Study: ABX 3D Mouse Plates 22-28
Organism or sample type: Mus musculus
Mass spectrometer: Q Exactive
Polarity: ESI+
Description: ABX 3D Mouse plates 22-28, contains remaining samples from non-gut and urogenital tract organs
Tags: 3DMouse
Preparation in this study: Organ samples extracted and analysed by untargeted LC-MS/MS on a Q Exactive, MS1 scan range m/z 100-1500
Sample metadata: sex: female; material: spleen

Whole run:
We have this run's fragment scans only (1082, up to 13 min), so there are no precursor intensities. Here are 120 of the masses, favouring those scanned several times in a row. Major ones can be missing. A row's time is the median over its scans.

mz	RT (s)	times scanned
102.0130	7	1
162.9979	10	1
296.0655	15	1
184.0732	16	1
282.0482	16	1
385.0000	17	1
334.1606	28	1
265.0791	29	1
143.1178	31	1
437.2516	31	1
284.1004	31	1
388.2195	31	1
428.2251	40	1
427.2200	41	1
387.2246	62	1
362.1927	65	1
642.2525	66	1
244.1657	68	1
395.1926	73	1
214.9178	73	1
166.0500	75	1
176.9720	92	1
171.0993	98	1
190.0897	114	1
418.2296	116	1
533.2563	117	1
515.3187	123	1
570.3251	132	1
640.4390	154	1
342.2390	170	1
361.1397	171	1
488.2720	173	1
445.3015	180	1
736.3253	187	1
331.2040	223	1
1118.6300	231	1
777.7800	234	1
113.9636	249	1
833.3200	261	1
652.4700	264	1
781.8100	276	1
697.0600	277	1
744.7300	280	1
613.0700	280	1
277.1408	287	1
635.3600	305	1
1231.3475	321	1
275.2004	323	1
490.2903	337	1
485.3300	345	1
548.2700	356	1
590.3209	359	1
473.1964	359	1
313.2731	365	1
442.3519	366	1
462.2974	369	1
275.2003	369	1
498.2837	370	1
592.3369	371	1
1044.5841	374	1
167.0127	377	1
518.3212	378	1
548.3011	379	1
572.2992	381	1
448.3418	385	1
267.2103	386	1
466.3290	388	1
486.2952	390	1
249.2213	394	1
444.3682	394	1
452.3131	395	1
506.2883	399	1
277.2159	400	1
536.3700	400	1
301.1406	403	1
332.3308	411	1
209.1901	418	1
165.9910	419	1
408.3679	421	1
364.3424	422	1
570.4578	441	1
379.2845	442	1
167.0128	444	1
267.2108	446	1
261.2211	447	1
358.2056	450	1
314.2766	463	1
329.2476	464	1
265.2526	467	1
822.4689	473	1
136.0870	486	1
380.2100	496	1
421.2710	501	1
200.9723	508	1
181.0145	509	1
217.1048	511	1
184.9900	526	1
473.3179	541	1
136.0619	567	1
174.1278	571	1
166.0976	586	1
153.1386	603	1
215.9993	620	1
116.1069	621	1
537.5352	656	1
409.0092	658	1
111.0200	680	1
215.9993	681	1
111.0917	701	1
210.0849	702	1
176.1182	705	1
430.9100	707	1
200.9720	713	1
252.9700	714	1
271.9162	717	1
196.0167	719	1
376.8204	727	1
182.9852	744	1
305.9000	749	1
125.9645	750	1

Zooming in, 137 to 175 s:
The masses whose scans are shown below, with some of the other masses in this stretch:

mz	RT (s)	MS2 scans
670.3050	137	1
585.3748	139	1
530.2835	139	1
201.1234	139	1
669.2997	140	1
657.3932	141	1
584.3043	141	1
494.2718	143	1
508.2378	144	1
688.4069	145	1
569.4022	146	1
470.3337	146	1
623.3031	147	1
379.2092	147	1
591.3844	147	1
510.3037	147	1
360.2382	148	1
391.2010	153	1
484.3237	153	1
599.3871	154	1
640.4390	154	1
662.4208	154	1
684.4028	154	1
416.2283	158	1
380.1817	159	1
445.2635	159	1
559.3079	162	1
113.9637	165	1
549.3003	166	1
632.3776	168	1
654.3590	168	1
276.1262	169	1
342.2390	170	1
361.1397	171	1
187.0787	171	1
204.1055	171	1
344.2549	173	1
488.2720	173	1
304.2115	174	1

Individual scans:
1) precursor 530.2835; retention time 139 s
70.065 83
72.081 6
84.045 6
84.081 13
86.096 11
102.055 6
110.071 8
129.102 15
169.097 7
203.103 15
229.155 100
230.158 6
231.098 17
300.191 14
Ion C23H40N5O9+, likely [M+H]+ of C23H39N5O9; structure open. Likely class: Polypeptides.
Peaks: 70.065: C4H8N+; 72.081: C4H10N+; 84.045: C4H6NO+; 84.081: C5H10N+; 86.096: C5H12N+; 102.055: C4H8NO2+; 110.071: C5H8N3+; 129.102: C6H13N2O+; 169.097: C8H13N2O2+; 203.103: C8H15N2O4+; 229.155: C11H21N2O3+; 231.098: C9H15N2O5+; 300.191: C14H26N3O4+

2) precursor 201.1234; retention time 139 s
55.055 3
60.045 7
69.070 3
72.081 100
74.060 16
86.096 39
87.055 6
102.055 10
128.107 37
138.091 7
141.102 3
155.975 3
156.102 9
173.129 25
Composition C9H17N2O3+; not identified further.
Peaks: 60.045: C2H6NO+; 72.081: C4H10N+; 74.060: C3H8NO+; 86.096: C5H12N+; 87.055: C3H7N2O+; 102.055: C4H8NO2+ (C5H9NO lost); 128.107: C7H14NO+ (C2H3NO2 lost); 138.091: C8H12NO+ (CH5NO2 lost); 156.102: C8H14NO2+ (CH3NO lost); 173.129: C8H17N2O2+ (CO lost)
Chance of each structure for C9H16N2O3 [M+H]+: 3-[(1R)-1-hydroxyethyl]-6-propan-2-ylpiperazine-2,5-dione, CC(C)C1NC(=O)C(C(C)O)NC1=O 18%; something else 82%

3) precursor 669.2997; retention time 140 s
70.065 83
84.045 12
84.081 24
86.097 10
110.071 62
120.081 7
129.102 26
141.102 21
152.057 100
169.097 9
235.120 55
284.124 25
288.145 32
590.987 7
Tentative composition C31H41N8O9+.
Peaks: 70.065: C4H8N+; 84.045: C4H6NO+; 84.081: C5H10N+; 86.097: C5H12N+; 110.071: C5H8N3+; 120.081: C8H10N+; 129.102: C6H13N2O+; 141.102: C7H13N2O+; 152.057: C5H6N5O+; 169.097: C8H13N2O2+; 235.120: C13H17NO3+•; 284.124: C12H18N3O5+

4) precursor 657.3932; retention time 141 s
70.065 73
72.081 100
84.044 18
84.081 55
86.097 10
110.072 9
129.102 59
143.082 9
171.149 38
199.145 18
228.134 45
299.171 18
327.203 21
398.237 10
Fragments with one fitting formula: 171.149 C9H19N2O+, 143.082 C6H11N2O2+, 129.102 C6H13N2O+, 110.072 C5H8N3+, 86.097 C5H12N+, 84.081 C5H10N+, 84.044 C4H6NO+, 72.081 C4H10N+, 70.065 C4H8N+. Commonly read as 84.081 (lysine or pipecolate immonium), 84.044 (glutamate or glutamine fragment), 70.065 (proline immonium), though other structures fit.

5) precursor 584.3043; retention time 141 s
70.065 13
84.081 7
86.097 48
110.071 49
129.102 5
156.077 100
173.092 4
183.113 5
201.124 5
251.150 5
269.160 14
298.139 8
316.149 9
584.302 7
Composition C25H42N7O9+; not identified further.
Peaks: 70.065: C4H8N+; 84.081: C5H10N+; 86.097: C5H12N+; 110.071: C5H8N3+; 129.102: C6H13N2O+; 156.077: C6H10N3O2+; 173.092: C7H13N2O3+; 183.113: C9H15N2O2+; 201.124: C9H17N2O3+; 251.150: C12H19N4O2+; 298.139: C13H20N3O5+; 584.302: C25H42N7O9+ (precursor)

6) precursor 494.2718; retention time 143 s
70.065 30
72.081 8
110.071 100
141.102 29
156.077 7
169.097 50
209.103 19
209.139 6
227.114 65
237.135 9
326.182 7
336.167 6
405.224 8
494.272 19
Ion C22H36N7O6+, likely [M+H]+ of C22H35N7O6; structure open.
Peaks: 70.065: C4H8N+; 72.081: C4H10N+; 110.071: C5H8N3+; 141.102: C7H13N2O+; 156.077: C6H10N3O2+; 169.097: C8H13N2O2+; 209.103: C9H13N4O2+; 227.114: C9H15N4O3+; 237.135: C11H17N4O2+; 326.182: C14H24N5O4+; 336.167: C15H22N5O4+; 405.224: C19H29N6O4+ (C3H7NO2 lost); 494.272: C22H36N7O6+ (precursor)

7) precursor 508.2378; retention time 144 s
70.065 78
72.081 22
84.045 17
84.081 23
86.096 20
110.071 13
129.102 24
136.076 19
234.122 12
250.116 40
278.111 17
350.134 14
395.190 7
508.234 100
Fragments with one fitting formula: 136.076 C8H10NO+, 110.071 C5H8N3+, 86.096 C5H12N+, 84.081 C5H10N+, 84.045 C4H6NO+, 72.081 C4H10N+, 70.065 C4H8N+. Commonly read as 136.076 (tyrosine immonium), 110.071 (histidine immonium), 86.096 (leucine or isoleucine immonium), though other structures fit.

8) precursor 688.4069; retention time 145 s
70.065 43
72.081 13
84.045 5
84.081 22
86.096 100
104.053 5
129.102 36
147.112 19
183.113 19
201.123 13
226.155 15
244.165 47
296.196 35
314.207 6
Tentative composition C31H58N7O8S+.
Peaks: 70.065: C4H8N+; 72.081: C4H10N+; 84.045: C4H6NO+; 84.081: C5H10N+; 86.096: C5H12N+; 104.053: C4H10NS+; 129.102: C6H13N2O+; 147.112: C6H15N2O2+; 183.113: C9H15N2O2+; 201.123: C9H17N2O3+; 226.155: C11H20N3O2+; 244.165: C11H22N3O3+; 296.196: C15H26N3O3+
Chance of each structure for C31H57N7O8S [M+H]+: CCC(C)C(NC(=O)C(NC(=O)C(N)C(C)C)C(C)O)C(=O)NC(CCSC)C(=O)N1CCCC1C(=O)NC(CCCCN)C(=O)O 21%; something else 79%

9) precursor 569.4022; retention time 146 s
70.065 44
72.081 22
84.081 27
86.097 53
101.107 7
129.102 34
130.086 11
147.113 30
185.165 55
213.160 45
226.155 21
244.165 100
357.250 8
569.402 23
Ion C28H53N6O6+, likely [M+H]+ of C28H52N6O6; structure open.
Peaks: 70.065: C4H8N+; 72.081: C4H10N+; 84.081: C5H10N+; 86.097: C5H12N+; 101.107: C5H13N2+; 129.102: C6H13N2O+; 130.086: C6H12NO2+; 147.113: C6H15N2O2+; 185.165: C10H21N2O+; 213.160: C11H21N2O2+; 226.155: C11H20N3O2+; 244.165: C11H22N3O3+; 357.250: C17H33N4O4+; 569.402: C28H53N6O6+ (precursor)

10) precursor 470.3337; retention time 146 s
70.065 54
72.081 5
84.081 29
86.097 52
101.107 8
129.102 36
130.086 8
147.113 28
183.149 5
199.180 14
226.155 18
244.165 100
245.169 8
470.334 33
Composition C23H44N5O5+; not identified further.
Peaks: 70.065: C4H8N+; 72.081: C4H10N+; 84.081: C5H10N+; 86.097: C5H12N+; 101.107: C5H13N2+; 129.102: C6H13N2O+; 130.086: C6H12NO2+; 147.113: C6H15N2O2+; 183.149: C10H19N2O+; 199.180: C11H23N2O+; 226.155: C11H20N3O2+; 244.165: C11H22N3O3+; 470.334: C23H44N5O5+ (precursor)

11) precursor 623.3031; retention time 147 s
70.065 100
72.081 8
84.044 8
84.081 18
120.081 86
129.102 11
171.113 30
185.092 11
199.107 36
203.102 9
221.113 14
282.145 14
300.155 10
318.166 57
Composition C28H43N6O10+; not identified further.
Peaks: 70.065: C4H8N+; 72.081: C4H10N+; 84.044: C4H6NO+; 84.081: C5H10N+; 120.081: C8H10N+; 129.102: C6H13N2O+; 171.113: C8H15N2O2+; 185.092: C8H13N2O3+; 199.107: C9H15N2O3+; 203.102: C8H15N2O4+; 221.113: C8H17N2O5+; 282.145: C13H20N3O4+; 300.155: C13H22N3O5+; 318.166: C13H24N3O6+

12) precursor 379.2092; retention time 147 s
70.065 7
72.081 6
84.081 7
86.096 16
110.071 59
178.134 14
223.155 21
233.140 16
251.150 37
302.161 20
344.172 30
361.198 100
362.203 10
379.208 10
Precursor loses H2O to 361.198, H2O + NH3 to 344.172. Formula candidates: C17H27N6O4+, score 0.77. Top candidate: [M+H]+ of C17H26N6O4. Assuming C17H27N6O4+: fragments: 361.198 C17H25N6O3+, 344.172 C17H22N5O3+, 302.161 C15H20N5O2+, 251.150 C12H19N4O2+, 233.140 C12H17N4O+, 223.155 C11H19N4O+, 178.134 C10H16N3+, 110.071 C5H8N3+, 86.096 C5H12N+, 84.081 C5H10N+, 72.081 C4H10N+, 70.065 C4H8N+.

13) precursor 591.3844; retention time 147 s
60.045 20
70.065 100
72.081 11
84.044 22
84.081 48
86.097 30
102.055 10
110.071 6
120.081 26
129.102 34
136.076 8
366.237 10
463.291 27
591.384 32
Elutes with scan 9, and the two masses fit one molecule, C28H52N6O6, as [M+H]+ there and [M+Na]+ here. The ion is then C28H52N6NaO6+.
Peaks: 60.045: C2H6NO+; 70.065: C4H8N+; 72.081: C4H10N+; 84.044: C4H6NO+; 84.081: C5H10N+; 86.097: C5H12N+; 102.055: C4H8NO2+; 110.071: C5H8N3+; 120.081: C8H10N+; 129.102: C6H13N2O+; 136.076: C8H10NO+; 366.237: C17H33N3NaO4+; 463.291: C24H39N4O5+; 591.384: C28H52N6NaO6+ (precursor)

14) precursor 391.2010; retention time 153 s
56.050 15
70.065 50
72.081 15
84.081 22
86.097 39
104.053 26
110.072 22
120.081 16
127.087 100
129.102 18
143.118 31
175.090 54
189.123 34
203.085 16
Ion C16H31N4O5S+, likely [M+H]+ of C16H30N4O5S; structure open.
Peaks: 56.050: C3H6N+; 70.065: C4H8N+; 72.081: C4H10N+; 84.081: C5H10N+; 86.097: C5H12N+; 104.053: C4H10NS+; 110.072: C5H8N3+; 120.081: C8H10N+; 127.087: C6H11N2O+; 129.102: C6H13N2O+; 143.118: C7H15N2O+; 175.090: C7H15N2OS+; 189.123: C8H17N2O3+; 203.085: C8H15N2O2S+

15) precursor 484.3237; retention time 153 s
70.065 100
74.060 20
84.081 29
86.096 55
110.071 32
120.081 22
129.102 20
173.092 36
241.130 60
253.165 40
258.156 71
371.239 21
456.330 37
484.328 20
Precursor loses CO to 456.330. Fragments with one fitting formula: 173.092 C7H13N2O3+, 129.102 C6H13N2O+, 120.081 C8H10N+, 110.071 C5H8N3+, 86.096 C5H12N+, 84.081 C5H10N+, 74.060 C3H8NO+, 70.065 C4H8N+. Commonly read as 120.081 (phenylalanine immonium), 110.071 (histidine immonium), 86.096 (leucine or isoleucine immonium), though other structures fit.

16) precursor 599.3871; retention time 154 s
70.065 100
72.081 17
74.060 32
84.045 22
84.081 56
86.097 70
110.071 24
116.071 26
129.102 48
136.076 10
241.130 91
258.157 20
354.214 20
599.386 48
Ion C27H51N8O7+, likely [M+H]+ of C27H50N8O7; structure open. Likely class: Polypeptides.
Peaks: 70.065: C4H8N+; 72.081: C4H10N+; 74.060: C3H8NO+; 84.045: C4H6NO+; 84.081: C5H10N+; 86.097: C5H12N+; 110.071: C5H8N3+; 116.071: C5H10NO2+; 129.102: C6H13N2O+; 136.076: C8H10NO+; 241.130: C10H17N4O3+; 258.157: C10H20N5O3+; 354.214: C16H28N5O4+; 599.386: C27H51N8O7+ (precursor)

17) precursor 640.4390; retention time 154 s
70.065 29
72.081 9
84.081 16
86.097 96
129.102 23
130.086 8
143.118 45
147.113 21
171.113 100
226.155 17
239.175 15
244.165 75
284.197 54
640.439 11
Ion C31H58N7O7+, likely [M+H]+ of C31H57N7O7; structure open.
Peaks: 70.065: C4H8N+; 72.081: C4H10N+; 84.081: C5H10N+; 86.097: C5H12N+; 129.102: C6H13N2O+; 130.086: C6H12NO2+; 143.118: C7H15N2O+; 147.113: C6H15N2O2+; 171.113: C8H15N2O2+; 226.155: C11H20N3O2+; 239.175: C13H23N2O2+; 244.165: C11H22N3O3+; 284.197: C14H26N3O3+; 640.439: C31H58N7O7+ (precursor)

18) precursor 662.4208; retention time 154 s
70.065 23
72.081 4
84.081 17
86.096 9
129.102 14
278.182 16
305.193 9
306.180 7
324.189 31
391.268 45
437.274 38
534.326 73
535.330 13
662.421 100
Appears at about the same time as scan 17, and the two masses fit one molecule, C31H57N7O7, as [M+H]+ there and [M+Na]+ here. The ion is then C31H57N7NaO7+.
Peaks: 70.065: C4H8N+; 72.081: C4H10N+; 84.081: C5H10N+; 86.096: C5H12N+; 129.102: C6H13N2O+; 278.182: C10H24N5O4+; 305.193: C11H25N6O4+; 437.274: C20H38N4NaO5+; 534.326: C25H45N5NaO6+; 662.421: C31H57N7NaO7+ (precursor)

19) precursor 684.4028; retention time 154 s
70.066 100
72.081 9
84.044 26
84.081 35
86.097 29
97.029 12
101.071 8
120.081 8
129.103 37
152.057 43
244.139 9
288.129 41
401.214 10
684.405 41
Appears at about the same time as scan 17, and together they fit one molecule, C31H57N7O7, as [M+H]+ there and [M+2Na-H]+ here. From this scan alone: Fragments with one fitting formula: 129.103 C6H13N2O+, 120.081 C8H10N+, 101.071 C4H9N2O+, 97.029 C5H5O2+, 86.097 C5H12N+, 84.081 C5H10N+, 84.044 C4H6NO+, 72.081 C4H10N+, 70.066 C4H8N+. Commonly read as 86.097 (leucine or isoleucine immonium), 84.081 (lysine or pipecolate immonium), 84.044 (glutamate or glutamine fragment), though other structures fit.

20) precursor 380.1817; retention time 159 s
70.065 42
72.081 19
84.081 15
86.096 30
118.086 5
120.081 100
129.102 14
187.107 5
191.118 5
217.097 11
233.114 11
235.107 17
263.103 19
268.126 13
Tentatively Phe-Asp-Val, CC(C)C(NC(=O)C(CC(=O)O)NC(=O)C(N)Cc1ccccc1)C(=O)O or a related isomer (C18H25N3O6, [M+H]+).
Peaks: 70.065: C4H8N+; 72.081: C4H10N+; 84.081: C5H10N+; 86.096: C5H12N+; 118.086: C5H12NO2+; 120.081: C8H10N+; 129.102: C6H13N2O+; 187.107: C8H15N2O3+; 191.118: C11H15N2O+; 217.097: C12H13N2O2+; 233.114: C9H17N2O5+; 235.107: C12H15N2O3+; 263.103: C13H15N2O4+

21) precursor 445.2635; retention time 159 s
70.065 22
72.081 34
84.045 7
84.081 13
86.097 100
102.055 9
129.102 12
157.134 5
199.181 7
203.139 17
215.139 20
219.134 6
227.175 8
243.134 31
Ion C20H37N4O7+, likely [M+H]+ of C20H36N4O7; structure open.
Peaks: 70.065: C4H8N+; 72.081: C4H10N+; 84.045: C4H6NO+; 84.081: C5H10N+; 86.097: C5H12N+; 102.055: C4H8NO2+; 129.102: C6H13N2O+; 157.134: C8H17N2O+; 199.181: C11H23N2O+; 203.139: C9H19N2O3+; 215.139: C10H19N2O3+; 219.134: C9H19N2O4+; 227.175: C12H23N2O2+; 243.134: C11H19N2O4+
Chance of each structure for C20H36N4O7 [M+H]+: CCC(C)C(NC(=O)C(C)NC(=O)C(CCC(=O)O)NC(=O)C(N)CC(C)C)C(=O)O (in silico) 10%; something else 90%

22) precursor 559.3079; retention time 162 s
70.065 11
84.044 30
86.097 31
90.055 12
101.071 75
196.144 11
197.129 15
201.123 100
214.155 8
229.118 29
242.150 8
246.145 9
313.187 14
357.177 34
Ion C24H43N6O9+, likely [M+H]+ of C24H42N6O9; structure open.
Peaks: 70.065: C4H8N+; 84.044: C4H6NO+; 86.097: C5H12N+; 90.055: C3H8NO2+; 101.071: C4H9N2O+; 196.144: C10H18N3O+; 197.129: C10H17N2O2+; 201.123: C9H17N2O3+; 214.155: C10H20N3O2+; 229.118: C10H17N2O4+; 242.150: C11H20N3O3+; 246.145: C10H20N3O4+; 357.177: C15H25N4O6+
Chance of each structure for C24H42N6O9 [M+H]+: CC(C)CC(NC(=O)C(N)CC(=O)O)C(=O)NC(CCC(N)=O)C(=O)NC(CC(C)C)C(=O)NC(C)C(=O)O (in silico) 10%; something else 90%

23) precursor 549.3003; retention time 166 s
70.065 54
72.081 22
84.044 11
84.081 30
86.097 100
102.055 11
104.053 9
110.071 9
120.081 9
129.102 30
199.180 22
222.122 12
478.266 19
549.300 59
Fragments with one fitting formula: 129.102 C6H13N2O+, 120.081 C8H10N+, 110.071 C5H8N3+, 102.055 C4H8NO2+, 86.097 C5H12N+, 84.081 C5H10N+, 84.044 C4H6NO+, 72.081 C4H10N+, 70.065 C4H8N+. Commonly read as 86.097 (leucine or isoleucine immonium), 84.081 (lysine or pipecolate immonium), 70.065 (proline immonium), though other structures fit. Formula candidates: C24H42N6NaO7+, score 0.15.

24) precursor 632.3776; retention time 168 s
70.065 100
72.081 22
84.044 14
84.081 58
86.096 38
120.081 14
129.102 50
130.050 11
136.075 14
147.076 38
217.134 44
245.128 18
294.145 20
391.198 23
Ion C31H50N7O7+, likely [M+H]+ of C31H49N7O7; structure open.
Peaks: 70.065: C4H8N+; 72.081: C4H10N+; 84.044: C4H6NO+; 84.081: C5H10N+; 86.096: C5H12N+; 120.081: C8H10N+; 129.102: C6H13N2O+; 130.050: C5H8NO3+; 136.075: C8H10NO+; 147.076: C5H11N2O3+; 217.134: C13H17N2O+; 245.128: C14H17N2O2+; 294.145: C14H20N3O4+; 391.198: C19H27N4O5+

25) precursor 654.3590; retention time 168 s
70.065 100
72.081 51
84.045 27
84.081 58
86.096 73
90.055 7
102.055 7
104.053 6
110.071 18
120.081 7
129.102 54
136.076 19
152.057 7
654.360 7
Comes out with scan 24, and together they fit one molecule, C31H49N7O7, as [M+H]+ there and [M+Na]+ here. The ion is then C31H49N7NaO7+.
Peaks: 70.065: C4H8N+; 72.081: C4H10N+; 84.045: C4H6NO+; 84.081: C5H10N+; 86.096: C5H12N+; 90.055: C3H8NO2+; 102.055: C4H8NO2+; 110.071: C5H8N3+; 120.081: C8H10N+; 129.102: C6H13N2O+; 136.076: C8H10NO+; 152.057: C5H6N5O+; 654.360: C31H49N7NaO7+ (precursor)

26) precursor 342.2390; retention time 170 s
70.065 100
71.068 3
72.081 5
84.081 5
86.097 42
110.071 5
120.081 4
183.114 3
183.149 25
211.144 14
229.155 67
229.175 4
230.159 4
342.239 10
C17H31N3O4, seen as [M+H]+. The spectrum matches diprotin A, CCC(C)C(N)C(=O)N1CCCC1C(=O)NC(C(=O)O)C(C)CC (MSI level 2). Regioisomers cannot be ruled out by MS2.
Peaks: 70.065: C4H8N+; 72.081: C4H10N+; 84.081: C5H10N+; 86.097: C5H12N+; 183.149: C10H19N2O+; 211.144: C11H19N2O2+; 229.155: C11H21N2O3+; 342.239: C17H32N3O4+ (precursor)

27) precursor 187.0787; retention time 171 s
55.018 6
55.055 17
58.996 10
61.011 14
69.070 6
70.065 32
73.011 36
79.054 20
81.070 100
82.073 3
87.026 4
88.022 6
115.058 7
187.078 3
Fragments with one fitting formula: 81.070 C6H9+, 79.054 C6H7+, 69.070 C5H9+, 55.055 C4H7+, 55.018 C3H3O+.

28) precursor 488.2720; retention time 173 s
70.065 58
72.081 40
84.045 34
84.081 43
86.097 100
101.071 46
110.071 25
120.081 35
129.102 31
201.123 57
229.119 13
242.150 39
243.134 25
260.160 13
Ion C21H38N5O8+, likely [M+H]+ of C21H37N5O8; structure open.
Peaks: 70.065: C4H8N+; 72.081: C4H10N+; 84.045: C4H6NO+; 84.081: C5H10N+; 86.097: C5H12N+; 101.071: C4H9N2O+; 110.071: C5H8N3+; 120.081: C8H10N+; 129.102: C6H13N2O+; 201.123: C9H17N2O3+; 229.119: C10H17N2O4+; 242.150: C11H20N3O3+; 243.134: C11H19N2O4+; 260.160: C11H22N3O4+

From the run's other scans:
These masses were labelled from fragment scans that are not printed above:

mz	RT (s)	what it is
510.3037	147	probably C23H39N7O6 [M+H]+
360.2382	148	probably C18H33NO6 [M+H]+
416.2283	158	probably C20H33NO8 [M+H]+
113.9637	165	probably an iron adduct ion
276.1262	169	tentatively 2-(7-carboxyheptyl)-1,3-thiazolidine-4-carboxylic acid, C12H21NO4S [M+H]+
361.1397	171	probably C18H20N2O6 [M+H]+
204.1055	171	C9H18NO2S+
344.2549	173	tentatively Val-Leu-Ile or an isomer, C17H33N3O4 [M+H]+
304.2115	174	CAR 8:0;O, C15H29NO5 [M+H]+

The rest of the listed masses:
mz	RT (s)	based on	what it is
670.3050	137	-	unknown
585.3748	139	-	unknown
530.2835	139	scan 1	probably C23H39N5O9 [M+H]+
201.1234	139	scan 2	C9H17N2O3+
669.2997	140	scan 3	tentatively C31H41N8O9+
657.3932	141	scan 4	unknown
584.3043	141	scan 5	C25H42N7O9+
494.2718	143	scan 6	probably C22H35N7O6 [M+H]+
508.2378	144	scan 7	unknown
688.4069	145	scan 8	tentatively C31H58N7O8S+
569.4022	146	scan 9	probably C28H52N6O6 [M+H]+
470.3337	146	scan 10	C23H44N5O5+
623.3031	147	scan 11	C28H43N6O10+
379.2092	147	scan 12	unknown
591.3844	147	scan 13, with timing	probably [M+Na]+ of the molecule that gives 569.4022 (C28H52N6O6)
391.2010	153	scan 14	probably C16H30N4O5S [M+H]+
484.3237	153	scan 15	unknown
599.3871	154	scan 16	probably C27H50N8O7 [M+H]+
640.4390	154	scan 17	probably C31H57N7O7 [M+H]+
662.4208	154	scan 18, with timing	probably [M+Na]+ of the molecule that gives 640.4390 (C31H57N7O7)
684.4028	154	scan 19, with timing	probably [M+2Na-H]+ of the molecule that gives 640.4390 (C31H57N7O7)
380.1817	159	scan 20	tentatively Phe-Asp-Val or an isomer, C18H25N3O6 [M+H]+
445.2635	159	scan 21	probably C20H36N4O7 [M+H]+
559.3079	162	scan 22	probably C24H42N6O9 [M+H]+
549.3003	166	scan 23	unknown
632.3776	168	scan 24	probably C31H49N7O7 [M+H]+
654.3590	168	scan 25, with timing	probably [M+Na]+ of the molecule that gives 632.3776 (C31H49N7O7)
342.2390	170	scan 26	putatively diprotin A or an isomer, C17H31N3O4 [M+H]+
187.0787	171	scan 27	unknown
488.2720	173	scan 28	probably C21H37N5O8 [M+H]+

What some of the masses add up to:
- At 146 s, 2 masses probably come from one molecule, C28H52N6O6: 569.4022 [M+H]+ and 591.3844 [M+Na]+.
- At 154 s, 3 masses probably come from one molecule, C31H57N7O7: 640.4390 [M+H]+, 662.4208 [M+Na]+ and 684.4028 [M+2Na-H]+.
- At 168 s, 2 masses probably come from one molecule, C31H49N7O7: 632.3776 [M+H]+ and 654.3590 [M+Na]+.